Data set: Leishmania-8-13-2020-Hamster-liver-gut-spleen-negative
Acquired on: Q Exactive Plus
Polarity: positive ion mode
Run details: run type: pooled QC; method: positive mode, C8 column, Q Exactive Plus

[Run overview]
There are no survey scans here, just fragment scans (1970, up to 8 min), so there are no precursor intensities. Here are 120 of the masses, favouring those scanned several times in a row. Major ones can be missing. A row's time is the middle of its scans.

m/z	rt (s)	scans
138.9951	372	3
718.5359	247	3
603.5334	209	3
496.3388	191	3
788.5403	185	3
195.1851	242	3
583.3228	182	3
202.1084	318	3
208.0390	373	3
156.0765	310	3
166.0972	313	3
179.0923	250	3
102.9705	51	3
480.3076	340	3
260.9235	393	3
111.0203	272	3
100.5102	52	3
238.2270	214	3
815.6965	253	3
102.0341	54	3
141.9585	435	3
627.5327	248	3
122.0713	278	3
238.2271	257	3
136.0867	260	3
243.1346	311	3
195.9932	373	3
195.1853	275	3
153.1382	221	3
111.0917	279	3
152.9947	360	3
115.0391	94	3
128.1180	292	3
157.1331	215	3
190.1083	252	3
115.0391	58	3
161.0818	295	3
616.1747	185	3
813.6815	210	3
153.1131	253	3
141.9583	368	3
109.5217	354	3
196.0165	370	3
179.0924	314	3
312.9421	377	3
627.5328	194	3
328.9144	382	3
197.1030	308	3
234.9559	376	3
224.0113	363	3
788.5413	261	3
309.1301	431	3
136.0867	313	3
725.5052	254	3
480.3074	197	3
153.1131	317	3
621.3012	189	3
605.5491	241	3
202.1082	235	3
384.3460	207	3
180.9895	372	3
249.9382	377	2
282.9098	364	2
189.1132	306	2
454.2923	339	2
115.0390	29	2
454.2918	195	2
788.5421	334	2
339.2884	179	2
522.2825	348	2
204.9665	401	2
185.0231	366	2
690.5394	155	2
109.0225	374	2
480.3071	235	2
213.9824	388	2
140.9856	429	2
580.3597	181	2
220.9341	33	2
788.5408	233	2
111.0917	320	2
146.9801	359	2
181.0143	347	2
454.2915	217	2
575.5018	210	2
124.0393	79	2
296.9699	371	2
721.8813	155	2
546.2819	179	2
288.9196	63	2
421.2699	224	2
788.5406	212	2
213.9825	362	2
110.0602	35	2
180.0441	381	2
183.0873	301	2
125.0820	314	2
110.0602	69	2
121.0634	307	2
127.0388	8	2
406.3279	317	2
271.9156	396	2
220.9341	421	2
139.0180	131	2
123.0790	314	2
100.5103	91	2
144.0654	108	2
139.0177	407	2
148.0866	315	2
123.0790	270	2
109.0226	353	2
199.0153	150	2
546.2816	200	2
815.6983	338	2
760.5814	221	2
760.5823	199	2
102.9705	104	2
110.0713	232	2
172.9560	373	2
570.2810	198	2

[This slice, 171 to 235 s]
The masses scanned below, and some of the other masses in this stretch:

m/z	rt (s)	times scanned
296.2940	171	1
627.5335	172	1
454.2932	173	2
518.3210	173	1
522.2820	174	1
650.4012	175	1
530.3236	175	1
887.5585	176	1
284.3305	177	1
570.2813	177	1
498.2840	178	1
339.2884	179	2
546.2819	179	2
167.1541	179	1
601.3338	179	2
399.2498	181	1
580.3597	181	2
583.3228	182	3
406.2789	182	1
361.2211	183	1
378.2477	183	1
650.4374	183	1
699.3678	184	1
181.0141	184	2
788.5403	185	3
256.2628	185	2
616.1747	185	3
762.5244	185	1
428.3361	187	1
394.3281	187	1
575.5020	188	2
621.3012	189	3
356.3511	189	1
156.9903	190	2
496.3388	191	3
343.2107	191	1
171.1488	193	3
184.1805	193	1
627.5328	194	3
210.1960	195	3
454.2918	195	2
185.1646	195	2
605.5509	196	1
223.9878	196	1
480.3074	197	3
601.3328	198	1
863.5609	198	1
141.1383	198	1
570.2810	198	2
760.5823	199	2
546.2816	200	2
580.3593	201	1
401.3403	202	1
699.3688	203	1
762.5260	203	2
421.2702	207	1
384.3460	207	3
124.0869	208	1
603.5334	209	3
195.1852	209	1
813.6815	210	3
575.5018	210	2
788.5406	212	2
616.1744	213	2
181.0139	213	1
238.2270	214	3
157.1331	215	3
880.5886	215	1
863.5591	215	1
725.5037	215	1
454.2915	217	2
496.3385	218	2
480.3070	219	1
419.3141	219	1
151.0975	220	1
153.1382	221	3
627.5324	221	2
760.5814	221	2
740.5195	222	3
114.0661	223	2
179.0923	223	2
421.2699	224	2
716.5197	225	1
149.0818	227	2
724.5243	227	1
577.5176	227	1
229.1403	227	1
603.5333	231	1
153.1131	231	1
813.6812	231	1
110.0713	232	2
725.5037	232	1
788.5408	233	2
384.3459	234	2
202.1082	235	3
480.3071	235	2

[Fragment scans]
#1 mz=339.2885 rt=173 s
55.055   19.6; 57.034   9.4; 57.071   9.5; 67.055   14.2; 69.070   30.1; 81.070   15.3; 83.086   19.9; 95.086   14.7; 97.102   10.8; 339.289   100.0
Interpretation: Ion C21H39O3+, likely [M+H-H2O]+ of C21H40O4; structure open. Confidence 0.98. Class: Glycerolipids.
Peak assignments: 339.289 C21H39O3+ (precursor); 97.102 C7H13+; 95.086 C7H11+; 83.086 C6H11+; 81.070 C6H9+; 69.070 C5H9+; 67.055 C5H7+; 57.071 C4H9+; 57.034 C3H5O+; 55.055 C4H7+

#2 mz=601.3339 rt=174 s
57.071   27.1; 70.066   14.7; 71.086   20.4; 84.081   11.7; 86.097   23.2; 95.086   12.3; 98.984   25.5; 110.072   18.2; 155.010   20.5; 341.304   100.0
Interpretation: Fragments with one fitting formula: 110.072 C5H8N3+, 95.086 C7H11+, 86.097 C5H12N+, 84.081 C5H10N+, 71.086 C5H11+, 70.066 C4H8N+, 57.071 C4H9+. Formula: undetermined. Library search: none.

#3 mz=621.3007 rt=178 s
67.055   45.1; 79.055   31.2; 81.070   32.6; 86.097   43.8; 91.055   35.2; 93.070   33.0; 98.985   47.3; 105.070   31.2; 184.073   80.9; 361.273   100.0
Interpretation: Fragments with one fitting formula: 105.070 C8H9+, 93.070 C7H9+, 91.055 C7H7+, 86.097 C5H12N+, 81.070 C6H9+, 79.055 C6H7+, 67.055 C5H7+. Formula: undetermined. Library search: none.

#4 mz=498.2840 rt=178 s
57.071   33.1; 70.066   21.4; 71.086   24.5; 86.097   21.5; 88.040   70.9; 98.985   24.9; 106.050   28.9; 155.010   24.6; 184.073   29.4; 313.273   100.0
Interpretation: Tentatively the lipid LPS 16:0 (C22H44NO9P, [M+H]+). Confidence 0.59.
Peak assignments: 313.273 C19H37O3+; 184.073 C5H15NO4P+; 155.010 C3H8O5P+; 106.050 C3H8NO3+; 98.985 H4O4P+; 88.040 C3H6NO2+; 86.097 C5H12N+; 71.086 C5H11+; 70.066 C4H8N+; 57.071 C4H9+

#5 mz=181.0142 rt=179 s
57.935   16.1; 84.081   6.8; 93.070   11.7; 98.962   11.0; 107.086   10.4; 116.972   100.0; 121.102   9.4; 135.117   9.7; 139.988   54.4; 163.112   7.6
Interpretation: Reads as inorganic or metal-containing ion. Confidence 0.80.

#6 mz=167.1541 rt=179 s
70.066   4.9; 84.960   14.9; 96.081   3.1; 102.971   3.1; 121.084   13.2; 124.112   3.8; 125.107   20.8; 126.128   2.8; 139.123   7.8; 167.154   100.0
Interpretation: Tentative composition C10H19N2+. This spectrum alone may not be enough to confirm it. Confidence 0.83.
Peak assignments: 167.154 C10H19N2+ (precursor); 139.123 C8H15N2+; 126.128 C8H16N+; 125.107 C7H13N2+; 124.112 C8H14N+; 96.081 C6H10N+; 70.066 C4H8N+

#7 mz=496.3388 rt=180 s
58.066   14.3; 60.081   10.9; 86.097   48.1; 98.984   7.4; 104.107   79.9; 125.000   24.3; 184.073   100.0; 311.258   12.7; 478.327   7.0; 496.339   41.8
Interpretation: [M+H]+ of LPC 16:0, C24H50NO7P (rule-based lipid annotation).
Peak assignments: 496.339 C24H51NO7P+ (precursor); 311.258 C19H35O3+; 184.073 C5H15NO4P+; 125.000 C2H6O4P+; 104.107 C5H14NO+; 98.984 H4O4P+; 86.097 C5H12N+; 60.081 C3H10N+; 58.066 C3H8N+

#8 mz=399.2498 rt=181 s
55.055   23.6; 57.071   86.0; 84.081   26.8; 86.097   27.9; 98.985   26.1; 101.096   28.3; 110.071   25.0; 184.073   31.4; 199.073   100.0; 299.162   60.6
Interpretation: Fragments with one fitting formula: 110.071 C5H8N3+, 101.096 C6H13O+, 86.097 C5H12N+, 84.081 C5H10N+, 57.071 C4H9+, 55.055 C4H7+. Formula: undetermined. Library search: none.

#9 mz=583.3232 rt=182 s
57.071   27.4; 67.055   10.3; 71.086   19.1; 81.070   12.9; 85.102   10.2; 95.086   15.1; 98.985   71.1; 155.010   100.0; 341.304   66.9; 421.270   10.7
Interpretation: Probably LPI 18:0, C27H53O12P, as [M+H-H2O]+. Confidence 0.84.
Peak assignments: 341.304 C21H41O3+; 155.010 C3H8O5P+; 98.985 H4O4P+; 95.086 C7H11+; 85.102 C6H13+; 81.070 C6H9+; 71.086 C5H11+; 67.055 C5H7+; 57.071 C4H9+

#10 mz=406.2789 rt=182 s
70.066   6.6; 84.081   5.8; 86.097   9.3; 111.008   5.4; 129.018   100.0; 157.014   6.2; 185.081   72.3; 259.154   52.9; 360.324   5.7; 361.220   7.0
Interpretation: Ion C20H40NO7+, likely [M+NH4]+ of C20H36O7; structure open. Confidence 0.98. Class: Carboxylic acids and derivatives.
Peak assignments: 259.154 C13H23O5+; 185.081 C9H13O4+; 157.014 C6H5O5+; 129.018 C5H5O4+; 111.008 C5H3O3+
Ranked candidates for C20H36O7 [M+NH4]+: CCCCCCOC(=O)C(O)(CC(=O)OCCCC)CC(=O)OCCCC, p=0.28; CCCCCCOC(=O)CC(O)(CC(=O)OCCCC)C(=O)OCCCC (in silico), p=0.15; tributyl 2-ethoxypropane-1,2,3-tricarboxylate, CCCCOC(=O)CC(CC(=O)OCCCC)(OCC)C(=O)OCCCC, p=0.04; not listed, p=0.53

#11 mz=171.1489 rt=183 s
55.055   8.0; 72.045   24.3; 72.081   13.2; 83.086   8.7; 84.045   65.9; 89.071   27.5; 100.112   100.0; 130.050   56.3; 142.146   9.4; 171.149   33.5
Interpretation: Ion C9H19N2O+, likely [M+H]+ of C9H18N2O; structure open. Confidence 0.83.
Peak assignments: 171.149 C9H19N2O+ (precursor); 100.112 C6H14N+; 89.071 C3H9N2O+; 84.045 C4H6NO+; 83.086 C6H11+; 72.081 C4H10N+; 72.045 C3H6NO+; 55.055 C4H7+

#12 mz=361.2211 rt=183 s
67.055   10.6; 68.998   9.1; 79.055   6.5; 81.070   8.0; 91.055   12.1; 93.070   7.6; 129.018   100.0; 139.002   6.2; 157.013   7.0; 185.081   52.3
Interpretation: The ion is C18H33O7+. This ion alone may not settle the call. Confidence 0.91.
Peak assignments: 185.081 C9H13O4+; 157.013 C6H5O5+; 129.018 C5H5O4+; 93.070 C7H9+; 91.055 C7H7+; 81.070 C6H9+; 79.055 C6H7+; 68.998 C3HO2+; 67.055 C5H7+

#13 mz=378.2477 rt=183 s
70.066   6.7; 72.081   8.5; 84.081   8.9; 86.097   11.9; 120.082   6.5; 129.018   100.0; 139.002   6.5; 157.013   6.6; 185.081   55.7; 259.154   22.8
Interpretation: [M+NH4]+ of C18H32O7, probably Tributyl citrate, CCCCOC(=O)CC(O)(CC(=O)OCCCC)C(=O)OCCCC. Confidence 0.74.
Peak assignments: 259.154 C13H23O5+; 185.081 C9H13O4+; 157.013 C6H5O5+; 129.018 C5H5O4+
Ranked candidates for C18H32O7 [M+NH4]+: Tributyl citrate, CCCCOC(=O)CC(O)(CC(=O)OCCCC)C(=O)OCCCC, p=0.74; tris(2-methylpropyl) 2-hydroxypropane-1,2,3-tricarboxylate, CC(C)COC(=O)CC(O)(CC(=O)OCC(C)C)C(=O)OCC(C)C, p=0.04; not listed, p=0.22

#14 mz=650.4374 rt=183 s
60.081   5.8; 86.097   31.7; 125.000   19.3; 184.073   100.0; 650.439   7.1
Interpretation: Probably PC 25:1;O, C33H65NO9P, as [M]+. Confidence 0.70.
Peak assignments: 650.439 C33H65NO9P+ (precursor); 184.073 C5H15NO4P+; 125.000 C2H6O4P+; 86.097 C5H12N+; 60.081 C3H10N+

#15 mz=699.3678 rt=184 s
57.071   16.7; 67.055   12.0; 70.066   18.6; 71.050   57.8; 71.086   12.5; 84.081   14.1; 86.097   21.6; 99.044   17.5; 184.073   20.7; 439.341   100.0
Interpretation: Fragments with one fitting formula: 99.044 C5H7O2+, 86.097 C5H12N+, 84.081 C5H10N+, 71.086 C5H11+, 71.050 C4H7O+, 70.066 C4H8N+, 67.055 C5H7+, 57.071 C4H9+. Formula candidates: C34H55N2O13+ 0.25. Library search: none.

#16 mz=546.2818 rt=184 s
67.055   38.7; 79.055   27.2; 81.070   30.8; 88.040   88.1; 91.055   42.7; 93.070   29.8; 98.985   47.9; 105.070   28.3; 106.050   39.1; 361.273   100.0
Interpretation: Lipid LPS 20:4 (C26H44NO9P, [M+H]+); chains and positions are not fixed. Confidence 0.91.
Peak assignments: 361.273 C23H37O3+; 106.050 C3H8NO3+; 105.070 C8H9+; 98.985 H4O4P+; 93.070 C7H9+; 91.055 C7H7+; 88.040 C3H6NO2+; 81.070 C6H9+; 79.055 C6H7+; 67.055 C5H7+

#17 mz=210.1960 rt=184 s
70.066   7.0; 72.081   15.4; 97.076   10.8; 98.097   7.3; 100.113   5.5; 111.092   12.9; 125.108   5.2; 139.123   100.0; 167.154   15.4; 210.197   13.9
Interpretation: The ion is C12H24N3+. Confidence 0.98.
Peak assignments: 210.197 C12H24N3+ (precursor); 167.154 C10H19N2+; 139.123 C8H15N2+; 125.108 C7H13N2+; 111.092 C6H11N2+; 100.113 C6H14N+; 98.097 C6H12N+; 97.076 C5H9N2+; 72.081 C4H10N+; 70.066 C4H8N+

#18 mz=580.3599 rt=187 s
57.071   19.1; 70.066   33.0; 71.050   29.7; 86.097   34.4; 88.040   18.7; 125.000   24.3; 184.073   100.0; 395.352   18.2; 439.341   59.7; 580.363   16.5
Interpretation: Tentative composition C28H55NO9P+. Confidence 0.74.
Peak assignments: 580.363 C28H55NO9P+ (precursor); 395.352 C25H47O3+; 184.073 C5H15NO4P+; 125.000 C2H6O4P+; 88.040 C3H6NO2+; 86.097 C5H12N+; 71.050 C4H7O+; 70.066 C4H8N+; 57.071 C4H9+

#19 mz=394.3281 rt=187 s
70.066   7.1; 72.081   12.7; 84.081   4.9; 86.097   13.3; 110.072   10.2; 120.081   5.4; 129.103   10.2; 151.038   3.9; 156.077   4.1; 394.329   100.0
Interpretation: Fragments with one fitting formula: 156.077 C6H10N3O2+, 129.103 C6H13N2O+, 120.081 C8H10N+, 110.072 C5H8N3+, 86.097 C5H12N+, 84.081 C5H10N+, 72.081 C4H10N+, 70.066 C4H8N+. Formula: undetermined. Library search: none.

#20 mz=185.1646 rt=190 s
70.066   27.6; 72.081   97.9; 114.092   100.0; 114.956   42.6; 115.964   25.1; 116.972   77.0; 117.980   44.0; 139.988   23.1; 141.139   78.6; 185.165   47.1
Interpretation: Tentative composition C10H21N2O+. Confidence 0.71.
Peak assignments: 185.165 C10H21N2O+ (precursor); 141.139 C8H17N2+; 114.092 C6H12NO+; 72.081 C4H10N+; 70.066 C4H8N+

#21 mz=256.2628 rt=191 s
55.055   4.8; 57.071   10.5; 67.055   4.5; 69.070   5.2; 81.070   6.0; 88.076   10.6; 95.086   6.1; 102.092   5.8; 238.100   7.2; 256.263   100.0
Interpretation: Ion C16H34NO+, likely [M+H]+ of C16H33NO; structure open. Confidence 0.77.
Peak assignments: 256.263 C16H34NO+ (precursor); 102.092 C5H12NO+; 95.086 C7H11+; 88.076 C4H10NO+; 81.070 C6H9+; 69.070 C5H9+; 67.055 C5H7+; 57.071 C4H9+; 55.055 C4H7+
Ranked candidates for C16H33NO [M+H]+: Palmitamide, CCCCCCCCCCCCCCCC(N)=O, p=0.39; not listed, p=0.61

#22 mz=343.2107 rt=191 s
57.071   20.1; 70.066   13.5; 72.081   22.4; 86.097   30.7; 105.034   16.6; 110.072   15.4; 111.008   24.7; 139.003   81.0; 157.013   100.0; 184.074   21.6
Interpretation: Fragments with one fitting formula: 111.008 C5H3O3+, 110.072 C5H8N3+, 86.097 C5H12N+, 72.081 C4H10N+, 70.066 C4H8N+, 57.071 C4H9+. Formula: undetermined. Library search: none.

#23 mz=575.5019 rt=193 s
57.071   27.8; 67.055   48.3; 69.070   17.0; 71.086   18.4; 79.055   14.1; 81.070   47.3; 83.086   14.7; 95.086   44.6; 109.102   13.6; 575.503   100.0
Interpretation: Fragments with one fitting formula: 109.102 C8H13+, 95.086 C7H11+, 83.086 C6H11+, 81.070 C6H9+, 79.055 C6H7+, 71.086 C5H11+, 69.070 C5H9+, 67.055 C5H7+, 57.071 C4H9+. Formula: undetermined. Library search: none.

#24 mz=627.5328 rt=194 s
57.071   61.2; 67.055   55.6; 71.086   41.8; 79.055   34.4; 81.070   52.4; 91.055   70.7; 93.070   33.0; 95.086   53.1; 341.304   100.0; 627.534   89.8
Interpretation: Tentative composition C39H72NaO4+. This ion alone may not settle the call. Confidence 0.71.
Peak assignments: 627.534 C39H72NaO4+ (precursor); 95.086 C7H11+; 93.070 C7H9+; 91.055 C7H7+; 81.070 C6H9+; 79.055 C6H7+; 71.086 C5H11+; 67.055 C5H7+; 57.071 C4H9+

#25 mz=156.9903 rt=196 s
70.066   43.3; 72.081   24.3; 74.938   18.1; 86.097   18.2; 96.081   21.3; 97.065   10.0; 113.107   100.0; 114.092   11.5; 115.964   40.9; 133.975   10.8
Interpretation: Formula: undetermined. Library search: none.

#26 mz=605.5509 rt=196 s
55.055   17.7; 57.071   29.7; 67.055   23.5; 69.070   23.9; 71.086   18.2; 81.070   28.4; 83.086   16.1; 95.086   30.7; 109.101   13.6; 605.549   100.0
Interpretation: Fragments with one fitting formula: 109.101 C8H13+, 95.086 C7H11+, 83.086 C6H11+, 81.070 C6H9+, 71.086 C5H11+, 69.070 C5H9+, 67.055 C5H7+, 57.071 C4H9+, 55.055 C4H7+. Formula: undetermined. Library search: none.

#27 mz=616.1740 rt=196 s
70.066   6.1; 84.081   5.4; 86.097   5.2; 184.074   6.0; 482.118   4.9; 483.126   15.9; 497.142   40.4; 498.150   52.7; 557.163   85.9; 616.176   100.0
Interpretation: Fragments with one fitting formula: 86.097 C5H12N+, 84.081 C5H10N+, 70.066 C4H8N+. Formula candidates: C40H26NO6+ 0.18. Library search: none.

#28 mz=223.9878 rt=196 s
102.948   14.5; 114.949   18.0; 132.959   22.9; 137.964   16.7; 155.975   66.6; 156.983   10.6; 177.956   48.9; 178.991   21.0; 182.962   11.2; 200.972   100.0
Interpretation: Reads as inorganic or metal-containing ion. Confidence 0.80.

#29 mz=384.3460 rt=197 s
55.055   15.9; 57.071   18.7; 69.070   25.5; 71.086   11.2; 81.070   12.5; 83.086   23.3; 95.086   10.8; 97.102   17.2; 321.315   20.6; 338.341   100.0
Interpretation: The ion is C23H46NO3+. Confidence 1.00. Class: Fatty Acyls.
Peak assignments: 321.315 C22H41O+; 97.102 C7H13+; 95.086 C7H11+; 83.086 C6H11+; 81.070 C6H9+; 71.086 C5H11+; 69.070 C5H9+; 57.071 C4H9+; 55.055 C4H7+

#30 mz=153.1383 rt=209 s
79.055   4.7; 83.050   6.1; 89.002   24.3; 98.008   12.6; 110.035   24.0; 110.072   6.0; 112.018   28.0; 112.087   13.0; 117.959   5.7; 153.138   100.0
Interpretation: Tentative composition C9H17N2+. Possibly formed in the source.

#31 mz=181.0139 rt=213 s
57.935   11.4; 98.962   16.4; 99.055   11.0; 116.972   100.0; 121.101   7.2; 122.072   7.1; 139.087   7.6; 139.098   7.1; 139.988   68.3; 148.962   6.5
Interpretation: Reads as inorganic or metal-containing ion. Confidence 0.80.

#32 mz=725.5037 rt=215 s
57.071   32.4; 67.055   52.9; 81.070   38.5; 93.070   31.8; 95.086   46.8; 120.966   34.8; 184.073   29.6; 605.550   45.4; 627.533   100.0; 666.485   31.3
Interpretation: Fragments with one fitting formula: 95.086 C7H11+, 93.070 C7H9+, 81.070 C6H9+, 67.055 C5H7+, 57.071 C4H9+. Formula: undetermined. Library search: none.

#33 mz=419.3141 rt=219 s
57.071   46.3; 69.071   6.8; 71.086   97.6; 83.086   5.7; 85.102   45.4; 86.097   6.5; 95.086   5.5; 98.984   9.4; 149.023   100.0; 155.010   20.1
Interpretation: Formula candidates: C26H43O4+ 0.90. Under C26H43O4+: peaks explained: 149.023 C8H5O3+, 95.086 C7H11+, 85.102 C6H13+, 83.086 C6H11+, 71.086 C5H11+, 69.071 C5H9+, 57.071 C4H9+. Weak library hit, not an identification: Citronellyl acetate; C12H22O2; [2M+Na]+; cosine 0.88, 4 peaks.

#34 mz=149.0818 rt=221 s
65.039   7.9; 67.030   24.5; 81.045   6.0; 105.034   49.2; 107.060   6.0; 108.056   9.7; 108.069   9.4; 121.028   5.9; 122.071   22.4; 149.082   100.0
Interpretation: Ion C7H9N4+, likely [M+H]+ of C7H8N4; structure open. Confidence 0.82.
Peak assignments: 149.082 C7H9N4+ (precursor); 122.071 C6H8N3+; 108.069 C6H8N2+•; 108.056 C5H6N3+; 107.060 C6H7N2+; 81.045 C4H5N2+; 67.030 C3H3N2+; 65.039 C5H5+
Ranked candidates for C7H8N4 [M+H]+: 5,7-dimethyl-[1,2,4]triazolo[1,5-a]pyrimidine, Cc1cc(C)n2ncnc2n1, p=0.08; 5,7-Dimethyl-[1,2,4]triazolo[4,3-a]pyrimidine, Cc1cc(C)n2cnnc2n1, p=0.03; not listed, p=0.89

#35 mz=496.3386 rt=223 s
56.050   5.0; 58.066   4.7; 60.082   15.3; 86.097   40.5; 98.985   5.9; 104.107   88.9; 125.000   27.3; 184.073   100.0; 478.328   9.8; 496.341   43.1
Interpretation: LPC 16:0, C24H50NO7P, [M+H]+; lysophosphatidylcholine by its class-specific fragments. Branching and the place of the chain on the backbone are not determined.
Peak assignments: 496.341 C24H51NO7P+ (precursor); 184.073 C5H15NO4P+; 125.000 C2H6O4P+; 104.107 C5H14NO+; 98.985 H4O4P+; 86.097 C5H12N+; 60.082 C3H10N+; 58.066 C3H8N+; 56.050 C3H6N+

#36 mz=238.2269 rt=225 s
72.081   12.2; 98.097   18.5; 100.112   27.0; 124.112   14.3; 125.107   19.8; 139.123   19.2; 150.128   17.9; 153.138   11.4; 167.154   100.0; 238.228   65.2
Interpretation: The ion is C14H28N3+. Confidence 0.92.
Peak assignments: 238.228 C14H28N3+ (precursor); 167.154 C10H19N2+; 153.138 C9H17N2+; 150.128 C10H16N+; 139.123 C8H15N2+; 125.107 C7H13N2+; 124.112 C8H14N+; 100.112 C6H14N+; 98.097 C6H12N+; 72.081 C4H10N+

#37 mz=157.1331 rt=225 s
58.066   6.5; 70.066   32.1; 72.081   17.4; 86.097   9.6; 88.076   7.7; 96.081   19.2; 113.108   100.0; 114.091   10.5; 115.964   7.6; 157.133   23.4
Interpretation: The ion is C8H17N2O+. Confidence 0.99.
Peak assignments: 157.133 C8H17N2O+ (precursor); 114.091 C6H12NO+; 113.108 C6H13N2+; 96.081 C6H10N+; 88.076 C4H10NO+; 86.097 C5H12N+; 72.081 C4H10N+; 70.066 C4H8N+; 58.066 C3H8N+

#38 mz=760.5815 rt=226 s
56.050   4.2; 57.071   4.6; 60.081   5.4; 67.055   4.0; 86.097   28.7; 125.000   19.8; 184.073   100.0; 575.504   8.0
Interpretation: Fragments are those of a phosphatidylcholine. Mass fits PC 34:1, C42H82NO8P, as [M+H]+.
Peak assignments: 575.504 C37H67O4+; 184.073 C5H15NO4P+; 125.000 C2H6O4P+; 86.097 C5H12N+; 67.055 C5H7+; 60.081 C3H10N+; 57.071 C4H9+; 56.050 C3H6N+

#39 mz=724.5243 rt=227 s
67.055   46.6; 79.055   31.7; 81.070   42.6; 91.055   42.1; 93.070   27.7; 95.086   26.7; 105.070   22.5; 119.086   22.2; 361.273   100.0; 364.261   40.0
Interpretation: The ion is C41H75NO7P+. Confidence 1.00. Class: Glycerophospholipids.
Peak assignments: 364.261 C18H39NO4P+; 119.086 C9H11+; 105.070 C8H9+; 95.086 C7H11+; 93.070 C7H9+; 91.055 C7H7+; 81.070 C6H9+; 79.055 C6H7+; 67.055 C5H7+

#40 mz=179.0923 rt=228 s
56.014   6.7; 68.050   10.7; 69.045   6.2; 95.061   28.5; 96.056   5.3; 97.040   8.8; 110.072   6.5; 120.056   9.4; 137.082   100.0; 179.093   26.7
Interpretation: The ion is C8H11N4O+. Confidence 1.00.
Peak assignments: 179.093 C8H11N4O+ (precursor); 137.082 C6H9N4+; 120.056 C6H6N3+; 110.072 C5H8N3+; 97.040 C4H5N2O+; 96.056 C4H6N3+; 95.061 C5H7N2+; 69.045 C3H5N2+; 68.050 C4H6N+; 56.014 C2H2NO+

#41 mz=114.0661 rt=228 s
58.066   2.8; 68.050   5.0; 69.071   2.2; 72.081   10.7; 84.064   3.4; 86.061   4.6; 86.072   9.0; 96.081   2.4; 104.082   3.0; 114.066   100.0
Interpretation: Tentative composition C4H8N3O+. This spectrum alone may not be enough to confirm it.

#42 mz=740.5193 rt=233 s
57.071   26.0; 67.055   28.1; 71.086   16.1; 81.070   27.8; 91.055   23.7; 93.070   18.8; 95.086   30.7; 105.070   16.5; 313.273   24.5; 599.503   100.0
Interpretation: The ion is C39H76NNaO8P+. Confidence 0.91. Class: Glycerophospholipids. This ion alone may not settle the call.
Peak assignments: 599.503 C37H68NaO4+; 313.273 C19H37O3+; 105.070 C8H9+; 95.086 C7H11+; 93.070 C7H9+; 91.055 C7H7+; 81.070 C6H9+; 71.086 C5H11+; 67.055 C5H7+; 57.071 C4H9+

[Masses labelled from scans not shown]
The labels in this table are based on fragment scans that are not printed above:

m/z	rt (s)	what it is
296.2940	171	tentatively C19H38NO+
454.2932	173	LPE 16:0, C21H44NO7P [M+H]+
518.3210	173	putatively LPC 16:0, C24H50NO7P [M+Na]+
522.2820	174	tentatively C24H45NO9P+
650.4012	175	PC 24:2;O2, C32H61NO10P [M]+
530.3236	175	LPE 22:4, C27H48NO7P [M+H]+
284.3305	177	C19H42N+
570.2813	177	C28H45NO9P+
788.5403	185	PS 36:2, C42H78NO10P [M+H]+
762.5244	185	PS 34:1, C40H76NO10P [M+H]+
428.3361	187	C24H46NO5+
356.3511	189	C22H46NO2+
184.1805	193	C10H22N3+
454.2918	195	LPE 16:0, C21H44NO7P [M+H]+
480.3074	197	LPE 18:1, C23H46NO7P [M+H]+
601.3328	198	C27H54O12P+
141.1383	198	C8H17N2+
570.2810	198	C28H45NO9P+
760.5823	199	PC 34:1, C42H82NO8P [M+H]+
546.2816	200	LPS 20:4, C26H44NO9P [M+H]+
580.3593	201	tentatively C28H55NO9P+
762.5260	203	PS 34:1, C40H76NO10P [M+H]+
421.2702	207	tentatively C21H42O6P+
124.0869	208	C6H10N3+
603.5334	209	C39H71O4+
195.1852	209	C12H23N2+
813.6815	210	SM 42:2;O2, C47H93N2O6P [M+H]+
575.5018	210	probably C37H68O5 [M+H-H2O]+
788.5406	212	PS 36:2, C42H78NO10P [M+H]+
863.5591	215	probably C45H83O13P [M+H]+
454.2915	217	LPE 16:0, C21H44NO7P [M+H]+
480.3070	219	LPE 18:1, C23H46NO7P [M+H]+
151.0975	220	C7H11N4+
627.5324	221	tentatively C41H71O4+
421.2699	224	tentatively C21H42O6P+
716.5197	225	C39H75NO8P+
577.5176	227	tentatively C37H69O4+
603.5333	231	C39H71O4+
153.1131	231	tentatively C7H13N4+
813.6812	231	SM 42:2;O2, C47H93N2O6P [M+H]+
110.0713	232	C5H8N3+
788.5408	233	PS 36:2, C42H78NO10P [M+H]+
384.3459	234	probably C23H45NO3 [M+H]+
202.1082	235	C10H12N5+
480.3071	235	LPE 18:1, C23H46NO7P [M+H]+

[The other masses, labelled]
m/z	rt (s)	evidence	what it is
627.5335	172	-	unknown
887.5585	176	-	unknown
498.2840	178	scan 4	tentatively LPS 16:0, C22H44NO9P [M+H]+
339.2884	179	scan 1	probably C21H40O4 [M+H-H2O]+
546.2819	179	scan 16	LPS 20:4, C26H44NO9P [M+H]+
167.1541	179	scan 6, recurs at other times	tentatively C10H19N2+ (perhaps background, or a peak's tail)
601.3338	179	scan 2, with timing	probably [M+H]+ of the molecule that gives 583.3228 (likely LPI 18:0)
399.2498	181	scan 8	unknown
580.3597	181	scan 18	tentatively C28H55NO9P+
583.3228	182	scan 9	likely LPI 18:0, C27H53O12P [M+H-H2O]+
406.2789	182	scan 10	probably C20H36O7 [M+NH4]+
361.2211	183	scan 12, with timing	probably [M+H]+ of the molecule that gives 378.2477 (likely Tributyl citrate), usually a lab contaminant
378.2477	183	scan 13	likely Tributyl citrate, C18H32O7 [M+NH4]+, usually a lab contaminant
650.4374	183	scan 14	likely PC 25:1;O, C33H65NO9P [M]+
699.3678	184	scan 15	unknown
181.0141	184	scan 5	probably an inorganic or metal-containing ion
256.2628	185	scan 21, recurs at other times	probably C16H33NO [M+H]+ (perhaps background, or a peak's tail)
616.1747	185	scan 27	unknown
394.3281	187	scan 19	unknown
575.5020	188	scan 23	unknown
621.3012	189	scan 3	unknown
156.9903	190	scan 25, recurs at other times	unknown (perhaps background, or a peak's tail)
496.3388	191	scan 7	LPC 16:0, C24H50NO7P [M+H]+
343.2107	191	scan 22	unknown
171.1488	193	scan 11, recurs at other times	probably C9H18N2O [M+H]+ (perhaps background, or a peak's tail)
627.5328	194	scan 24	tentatively C39H72NaO4+
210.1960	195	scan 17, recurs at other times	C12H24N3+ (perhaps background, or a peak's tail)
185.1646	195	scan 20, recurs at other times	tentatively C10H21N2O+ (perhaps background, or a peak's tail)
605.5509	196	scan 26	unknown
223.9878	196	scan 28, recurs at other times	probably an inorganic or metal-containing ion (perhaps background, or a peak's tail)
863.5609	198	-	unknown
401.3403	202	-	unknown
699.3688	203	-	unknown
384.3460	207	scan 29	C23H46NO3+
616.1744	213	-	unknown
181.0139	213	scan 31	probably an inorganic or metal-containing ion
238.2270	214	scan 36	C14H28N3+
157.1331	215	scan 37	C8H17N2O+
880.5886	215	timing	probably [M+NH4]+ of the molecule that gives 863.5591 (C45H83O13P)
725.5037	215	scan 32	unknown
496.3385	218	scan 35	LPC 16:0, C24H50NO7P [M+H]+
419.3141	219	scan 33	unknown
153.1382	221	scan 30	tentatively C9H17N2+
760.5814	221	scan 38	PC 34:1, C42H82NO8P [M+H]+
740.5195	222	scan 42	probably C39H76NNaO8P+
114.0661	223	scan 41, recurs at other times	tentatively C4H8N3O+ (perhaps background, or a peak's tail)
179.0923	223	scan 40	C8H11N4O+
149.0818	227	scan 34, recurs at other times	probably C7H8N4 [M+H]+ (perhaps background, or a peak's tail)
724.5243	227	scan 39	C41H75NO7P+
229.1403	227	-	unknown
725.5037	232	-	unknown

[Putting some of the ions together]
- At 182 s, 2 masses probably come from one molecule, likely LPI 18:0 (C27H53O12P): 583.3228 [M+H-H2O]+ and 601.3338 [M+H]+.
- At 183 s, 2 masses probably come from one molecule, likely Tributyl citrate (C18H32O7), usually a lab contaminant: 378.2477 [M+NH4]+ and 361.2211 [M+H]+.
- At 215 s, 2 masses probably come from one molecule, C45H83O13P: 863.5591 [M+H]+ and 880.5886 [M+NH4]+.